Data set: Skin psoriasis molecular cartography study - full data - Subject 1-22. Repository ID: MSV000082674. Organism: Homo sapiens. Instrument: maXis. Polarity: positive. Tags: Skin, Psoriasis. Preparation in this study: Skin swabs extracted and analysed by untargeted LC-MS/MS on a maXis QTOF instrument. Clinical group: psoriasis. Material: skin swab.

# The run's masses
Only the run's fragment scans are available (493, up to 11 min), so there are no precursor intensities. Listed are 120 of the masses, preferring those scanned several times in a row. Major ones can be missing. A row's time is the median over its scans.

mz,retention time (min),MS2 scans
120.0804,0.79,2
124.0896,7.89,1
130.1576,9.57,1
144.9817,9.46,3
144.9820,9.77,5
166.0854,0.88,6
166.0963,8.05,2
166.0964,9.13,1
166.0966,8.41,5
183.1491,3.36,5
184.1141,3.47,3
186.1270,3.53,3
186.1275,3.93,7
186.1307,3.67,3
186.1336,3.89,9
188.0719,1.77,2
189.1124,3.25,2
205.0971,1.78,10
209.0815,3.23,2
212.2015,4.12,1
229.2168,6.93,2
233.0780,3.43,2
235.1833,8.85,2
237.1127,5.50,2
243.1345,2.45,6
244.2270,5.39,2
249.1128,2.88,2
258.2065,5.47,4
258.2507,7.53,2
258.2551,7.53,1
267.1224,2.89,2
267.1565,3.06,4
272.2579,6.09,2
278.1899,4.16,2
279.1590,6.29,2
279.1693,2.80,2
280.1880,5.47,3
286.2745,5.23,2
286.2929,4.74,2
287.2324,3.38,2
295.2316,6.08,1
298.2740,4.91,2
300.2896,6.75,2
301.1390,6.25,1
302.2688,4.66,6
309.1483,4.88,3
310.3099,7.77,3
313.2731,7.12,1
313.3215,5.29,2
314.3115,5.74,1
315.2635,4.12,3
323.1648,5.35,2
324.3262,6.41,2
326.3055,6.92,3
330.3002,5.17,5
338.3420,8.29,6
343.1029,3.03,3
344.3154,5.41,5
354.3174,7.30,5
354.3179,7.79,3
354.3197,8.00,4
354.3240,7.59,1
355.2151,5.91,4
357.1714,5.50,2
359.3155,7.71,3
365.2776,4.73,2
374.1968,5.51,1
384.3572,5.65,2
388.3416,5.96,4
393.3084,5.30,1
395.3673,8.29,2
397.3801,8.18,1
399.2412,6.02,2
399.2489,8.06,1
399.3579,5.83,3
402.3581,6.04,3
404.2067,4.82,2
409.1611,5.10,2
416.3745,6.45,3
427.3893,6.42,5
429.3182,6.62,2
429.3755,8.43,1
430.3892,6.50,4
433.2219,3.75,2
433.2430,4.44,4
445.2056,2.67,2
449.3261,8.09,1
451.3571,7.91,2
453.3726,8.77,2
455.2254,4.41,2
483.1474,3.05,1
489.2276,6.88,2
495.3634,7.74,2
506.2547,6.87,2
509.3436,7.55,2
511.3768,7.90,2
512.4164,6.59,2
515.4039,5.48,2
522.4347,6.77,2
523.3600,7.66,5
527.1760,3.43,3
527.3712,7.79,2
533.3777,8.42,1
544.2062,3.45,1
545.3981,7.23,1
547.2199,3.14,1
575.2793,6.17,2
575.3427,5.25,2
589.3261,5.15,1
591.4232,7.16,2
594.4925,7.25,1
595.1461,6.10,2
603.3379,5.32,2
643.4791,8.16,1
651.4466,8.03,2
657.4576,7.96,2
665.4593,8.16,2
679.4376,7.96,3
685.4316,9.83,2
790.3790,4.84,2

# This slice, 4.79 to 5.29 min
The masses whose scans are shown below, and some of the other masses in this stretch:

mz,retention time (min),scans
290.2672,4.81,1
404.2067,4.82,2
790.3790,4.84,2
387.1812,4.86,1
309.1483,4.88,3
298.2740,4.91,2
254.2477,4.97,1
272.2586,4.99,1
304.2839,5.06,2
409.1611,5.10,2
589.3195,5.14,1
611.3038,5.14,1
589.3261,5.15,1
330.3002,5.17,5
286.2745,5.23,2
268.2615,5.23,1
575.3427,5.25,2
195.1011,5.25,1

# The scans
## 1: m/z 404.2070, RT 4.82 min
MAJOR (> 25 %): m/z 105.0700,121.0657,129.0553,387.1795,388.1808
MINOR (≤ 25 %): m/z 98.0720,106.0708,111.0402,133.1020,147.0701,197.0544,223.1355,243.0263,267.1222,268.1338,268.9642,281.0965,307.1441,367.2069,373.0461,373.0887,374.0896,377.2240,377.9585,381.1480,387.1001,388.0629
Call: C22H30NO6+; most likely C22H26O6 as [M+NH4]+. No structure assigned. Estimated probability 0.88.
Annotated peaks:
- 105.0700 C8H9+
- 121.0657 C8H9O+
- 129.0553 C6H9O3+
- 133.1020 C10H13+
- 267.1222 C14H19O5+
- 268.1338 C17H18NO2+
- 387.1795 C22H27O6+ (loss of NH3)
Structure candidates for C22H26O6 [M+NH4]+, most likely first:
- Cc1ccc(C2OC3COC(c4ccc(C)cc4)OC3C(C(O)CO)O2)cc1 (0.34)
- Cc1ccc(C2OCC(C3OC(c4ccc(C)cc4)OC3C(O)CO)O2)cc1 (0.05)
- Cc1ccc(C2OCC(C(O)C(O)C3COC(c4ccc(C)cc4)O3)O2)cc1 (0.04)
- CC1(c2ccccc2)OC2COC(C)(c3ccccc3)OC2C(C(O)CO)O1 (0.04)
- none of these (0.53)

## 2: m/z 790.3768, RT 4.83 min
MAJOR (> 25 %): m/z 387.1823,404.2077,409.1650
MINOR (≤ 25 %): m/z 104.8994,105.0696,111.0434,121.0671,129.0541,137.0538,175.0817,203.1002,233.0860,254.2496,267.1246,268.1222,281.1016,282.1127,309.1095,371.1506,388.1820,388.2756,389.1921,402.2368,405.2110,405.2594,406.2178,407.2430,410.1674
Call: Appears at about the same time as scan 1, and the two masses fit one molecule, C22H26O6, as [M+NH4]+ there and [2M+NH4]+ here. That would make the ion C44H56NO12+.
Annotated peaks:
- 105.0696 C8H9+
- 111.0434 C6H7O2+
- 129.0541 C6H9O3+
- 267.1246 C17H17NO2+•
- 282.1127 C17H16NO3+
- 309.1095 C19H17O4+
- 371.1506 C21H23O6+
- 388.1820 C14H30NO11+
- 389.1921 C29H25O+
- 404.2077 C22H30NO6+
- 405.2110 C19H33O9+
- 407.2430 C23H35O6+
- 409.1650 C24H25O6+

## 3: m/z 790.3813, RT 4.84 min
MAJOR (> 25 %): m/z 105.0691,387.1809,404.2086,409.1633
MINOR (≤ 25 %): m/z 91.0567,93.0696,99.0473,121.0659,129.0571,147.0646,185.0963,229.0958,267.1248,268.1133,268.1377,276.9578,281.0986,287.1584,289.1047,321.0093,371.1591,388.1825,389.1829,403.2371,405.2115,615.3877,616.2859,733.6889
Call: Comes out with scan 1, and the two masses fit one molecule, C22H26O6, as [M+NH4]+ there and [2M+NH4]+ here. The ion is then C44H56NO12+.
Annotated peaks:
- 105.0691 C8H9+
- 121.0659 C8H9O+
- 147.0646 C6H11O4+
- 267.1248 C17H17NO2+•
- 268.1133 C20H14N+
- 387.1809 C22H27O6+
- 404.2086 C22H30NO6+
- 409.1633 C24H25O6+

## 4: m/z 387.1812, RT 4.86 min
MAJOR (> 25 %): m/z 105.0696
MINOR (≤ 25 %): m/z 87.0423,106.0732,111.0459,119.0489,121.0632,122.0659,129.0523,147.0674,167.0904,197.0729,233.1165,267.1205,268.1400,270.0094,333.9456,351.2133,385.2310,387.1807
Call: Comes out with scan 1, and together they fit one molecule, C22H26O6, as [M+NH4]+ there and [M+H]+ here. The ion is then C22H27O6+.
Annotated peaks:
- 105.0696 C8H9+
- 119.0489 C8H7O+
- 267.1205 C14H19O5+
- 387.1807 precursor
Structure candidates for C22H26O6 [M+H]+, most likely first:
- Cc1ccc(C2OC3COC(c4ccc(C)cc4)OC3C(C(O)CO)O2)cc1 (0.42)
- Cc1ccccc1C1OC2COC(c3ccccc3C)OC2C(C(O)CO)O1 (0.06)
- Cc1ccc(C2OCC(C3OC(c4ccc(C)cc4)OC3C(O)CO)O2)cc1 (0.03)
- Cc1ccc(C2OCC(C(O)C(O)C3COC(c4ccc(C)cc4)O3)O2)cc1 (0.03)
- none of these (0.46)

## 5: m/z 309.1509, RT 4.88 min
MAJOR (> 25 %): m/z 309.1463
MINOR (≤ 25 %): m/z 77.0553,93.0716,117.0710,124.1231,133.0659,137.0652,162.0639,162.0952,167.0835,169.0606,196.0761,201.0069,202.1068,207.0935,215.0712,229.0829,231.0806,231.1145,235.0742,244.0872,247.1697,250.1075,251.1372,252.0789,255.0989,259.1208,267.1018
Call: Ion formula probably C20H21O3+. This scan alone may not settle the call.

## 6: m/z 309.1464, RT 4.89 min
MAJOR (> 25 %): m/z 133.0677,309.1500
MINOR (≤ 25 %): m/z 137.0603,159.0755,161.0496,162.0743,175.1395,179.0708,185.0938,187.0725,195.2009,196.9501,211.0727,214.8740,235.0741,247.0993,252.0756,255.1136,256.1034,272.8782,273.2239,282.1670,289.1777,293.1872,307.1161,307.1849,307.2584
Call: Ion formula probably C20H21O3+. This scan alone may not settle the call.

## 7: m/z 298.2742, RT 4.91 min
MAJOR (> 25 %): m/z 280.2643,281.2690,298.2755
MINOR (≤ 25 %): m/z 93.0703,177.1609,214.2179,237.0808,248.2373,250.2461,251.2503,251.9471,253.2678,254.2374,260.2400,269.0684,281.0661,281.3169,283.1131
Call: Composition C18H36NO2+; not identified further.

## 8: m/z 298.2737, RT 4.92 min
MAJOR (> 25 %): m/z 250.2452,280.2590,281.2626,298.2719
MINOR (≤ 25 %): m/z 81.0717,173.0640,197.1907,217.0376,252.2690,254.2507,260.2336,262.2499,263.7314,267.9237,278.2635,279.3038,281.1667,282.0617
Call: Composition C18H36NO2+; not identified further.

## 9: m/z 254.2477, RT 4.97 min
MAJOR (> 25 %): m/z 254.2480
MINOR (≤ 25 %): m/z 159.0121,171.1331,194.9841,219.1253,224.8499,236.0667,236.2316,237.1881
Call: Composition C16H32NO+; not identified further. This scan alone may not settle the call.

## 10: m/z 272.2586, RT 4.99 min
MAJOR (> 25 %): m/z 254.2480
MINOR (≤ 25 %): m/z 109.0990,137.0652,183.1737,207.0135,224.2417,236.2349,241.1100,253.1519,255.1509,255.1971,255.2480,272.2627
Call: C16H34NO2+; most likely C16H33NO2 as [M+H]+. No structure assigned. This scan alone may not settle the call. Estimated probability 0.92.
Annotated peaks:
- 183.1737 C12H23O+ (loss of C4H11NO)
- 254.2480 C16H32NO+ (loss of H2O)

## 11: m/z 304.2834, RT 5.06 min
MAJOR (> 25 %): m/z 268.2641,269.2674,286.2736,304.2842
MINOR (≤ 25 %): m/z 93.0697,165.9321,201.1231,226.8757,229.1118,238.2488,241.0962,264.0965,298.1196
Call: Ion formula probably C17H38NO3+.

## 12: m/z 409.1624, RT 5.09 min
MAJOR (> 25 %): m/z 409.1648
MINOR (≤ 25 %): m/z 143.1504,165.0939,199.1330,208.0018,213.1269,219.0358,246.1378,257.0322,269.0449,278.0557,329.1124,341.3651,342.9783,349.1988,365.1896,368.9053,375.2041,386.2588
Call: Ion formula probably C22H26NaO6+. This scan alone may not settle the call.

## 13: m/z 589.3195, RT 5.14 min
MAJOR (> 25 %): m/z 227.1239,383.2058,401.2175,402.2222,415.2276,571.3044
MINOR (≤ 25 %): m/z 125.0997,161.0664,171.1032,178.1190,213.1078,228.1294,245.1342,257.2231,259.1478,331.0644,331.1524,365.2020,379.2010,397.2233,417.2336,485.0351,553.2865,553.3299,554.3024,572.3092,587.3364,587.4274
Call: Composition C29H49O12+; not identified further. This scan alone may not settle the call.

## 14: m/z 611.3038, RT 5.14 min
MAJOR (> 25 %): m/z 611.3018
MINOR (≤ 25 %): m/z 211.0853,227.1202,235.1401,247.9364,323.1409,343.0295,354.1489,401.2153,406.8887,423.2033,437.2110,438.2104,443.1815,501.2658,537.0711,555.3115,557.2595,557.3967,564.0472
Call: Ion formula probably C29H48NaO12+.
Annotated peaks:
- 343.0295 C11H12NaO11+
- 423.2033 C22H31O8+
- 437.2110 C21H34NaO8+
- 611.3018 precursor

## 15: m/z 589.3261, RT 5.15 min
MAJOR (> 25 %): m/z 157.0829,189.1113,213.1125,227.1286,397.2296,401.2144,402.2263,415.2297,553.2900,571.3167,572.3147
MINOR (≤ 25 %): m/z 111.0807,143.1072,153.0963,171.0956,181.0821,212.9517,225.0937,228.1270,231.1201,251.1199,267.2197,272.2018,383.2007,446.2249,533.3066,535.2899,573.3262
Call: Ion formula probably C29H49O12+.
Annotated peaks:
- 111.0807 C7H11O+
- 143.1072 C8H15O2+
- 189.1113 C9H17O4+
- 213.1125 C11H17O4+
- 227.1286 C12H19O4+
- 401.2144 C20H33O8+
- 402.2263 C20H34O8+•
- 415.2297 C21H35O8+
- 535.2899 C29H43O9+ (loss of 3 H2O)
- 572.3147 C29H48O11+•

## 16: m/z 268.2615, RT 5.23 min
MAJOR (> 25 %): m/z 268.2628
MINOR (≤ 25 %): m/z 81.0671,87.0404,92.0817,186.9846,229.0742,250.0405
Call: Ion formula probably C17H34NO+. This scan alone may not settle the call.

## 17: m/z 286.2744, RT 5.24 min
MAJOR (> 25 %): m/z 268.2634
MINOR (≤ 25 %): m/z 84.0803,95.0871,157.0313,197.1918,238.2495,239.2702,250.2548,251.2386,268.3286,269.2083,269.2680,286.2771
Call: C17H36NO2+; most likely C17H35NO2 as [M+H]+. No structure assigned. This scan alone may not settle the call. Estimated probability 0.89.
Annotated peaks:
- 268.2634 C17H34NO+ (loss of H2O)
- 286.2771 precursor

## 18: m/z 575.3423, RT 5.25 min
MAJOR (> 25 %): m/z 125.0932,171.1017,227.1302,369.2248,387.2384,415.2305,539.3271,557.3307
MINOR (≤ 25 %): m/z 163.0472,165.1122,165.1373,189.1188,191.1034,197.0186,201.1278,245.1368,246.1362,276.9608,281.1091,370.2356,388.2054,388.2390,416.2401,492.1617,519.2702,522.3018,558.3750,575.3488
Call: Composition C29H51O11+; not identified further. This scan alone may not settle the call.

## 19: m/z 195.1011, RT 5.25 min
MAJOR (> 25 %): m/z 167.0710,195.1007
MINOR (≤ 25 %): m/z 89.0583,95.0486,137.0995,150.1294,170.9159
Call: Likely Deoxyarbutin, Oc1ccc(OC2CCCCO2)cc1 (C11H14O3, [M+H]+). Estimated probability 0.71.
Annotated peaks:
- 95.0486 C6H7O+ (*c1ccc(O)cc1)
- 167.0710 C9H11O3+ (loss of C2H4)
- 195.1007 precursor
Structure candidates for C11H14O3 [M+H]+, most likely first:
- Deoxyarbutin, Oc1ccc(OC2CCCCO2)cc1 (0.71)
- none of these (0.29)

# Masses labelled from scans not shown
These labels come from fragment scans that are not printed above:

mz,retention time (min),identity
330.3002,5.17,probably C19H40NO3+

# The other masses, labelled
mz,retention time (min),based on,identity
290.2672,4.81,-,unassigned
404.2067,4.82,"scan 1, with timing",probably [M+NH4]+ of the molecule that gives 387.1812 (C22H26O6)
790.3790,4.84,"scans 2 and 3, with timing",probably [2M+NH4]+ of the molecule that gives 387.1812 (C22H26O6)
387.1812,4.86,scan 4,probably C22H26O6 [M+H]+
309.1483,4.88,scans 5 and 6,tentatively C20H21O3+
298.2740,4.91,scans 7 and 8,probably C18H36NO2+
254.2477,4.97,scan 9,probably C16H32NO+
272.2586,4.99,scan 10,probably C16H33NO2 [M+H]+
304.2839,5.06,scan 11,tentatively C17H38NO3+
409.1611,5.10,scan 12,tentatively C22H26NaO6+
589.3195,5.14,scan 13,probably C29H49O12+
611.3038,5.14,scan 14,tentatively C29H48NaO12+
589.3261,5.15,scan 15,tentatively C29H49O12+
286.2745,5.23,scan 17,probably C17H35NO2 [M+H]+
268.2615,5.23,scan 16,tentatively C17H34NO+
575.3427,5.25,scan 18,probably C29H51O11+
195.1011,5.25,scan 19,"likely Deoxyarbutin, C11H14O3 [M+H]+"

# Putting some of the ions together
- At 4.86 min, 3 masses probably come from one molecule, C22H26O6: 387.1812 [M+H]+, 404.2067 [M+NH4]+ and 790.3790 [2M+NH4]+.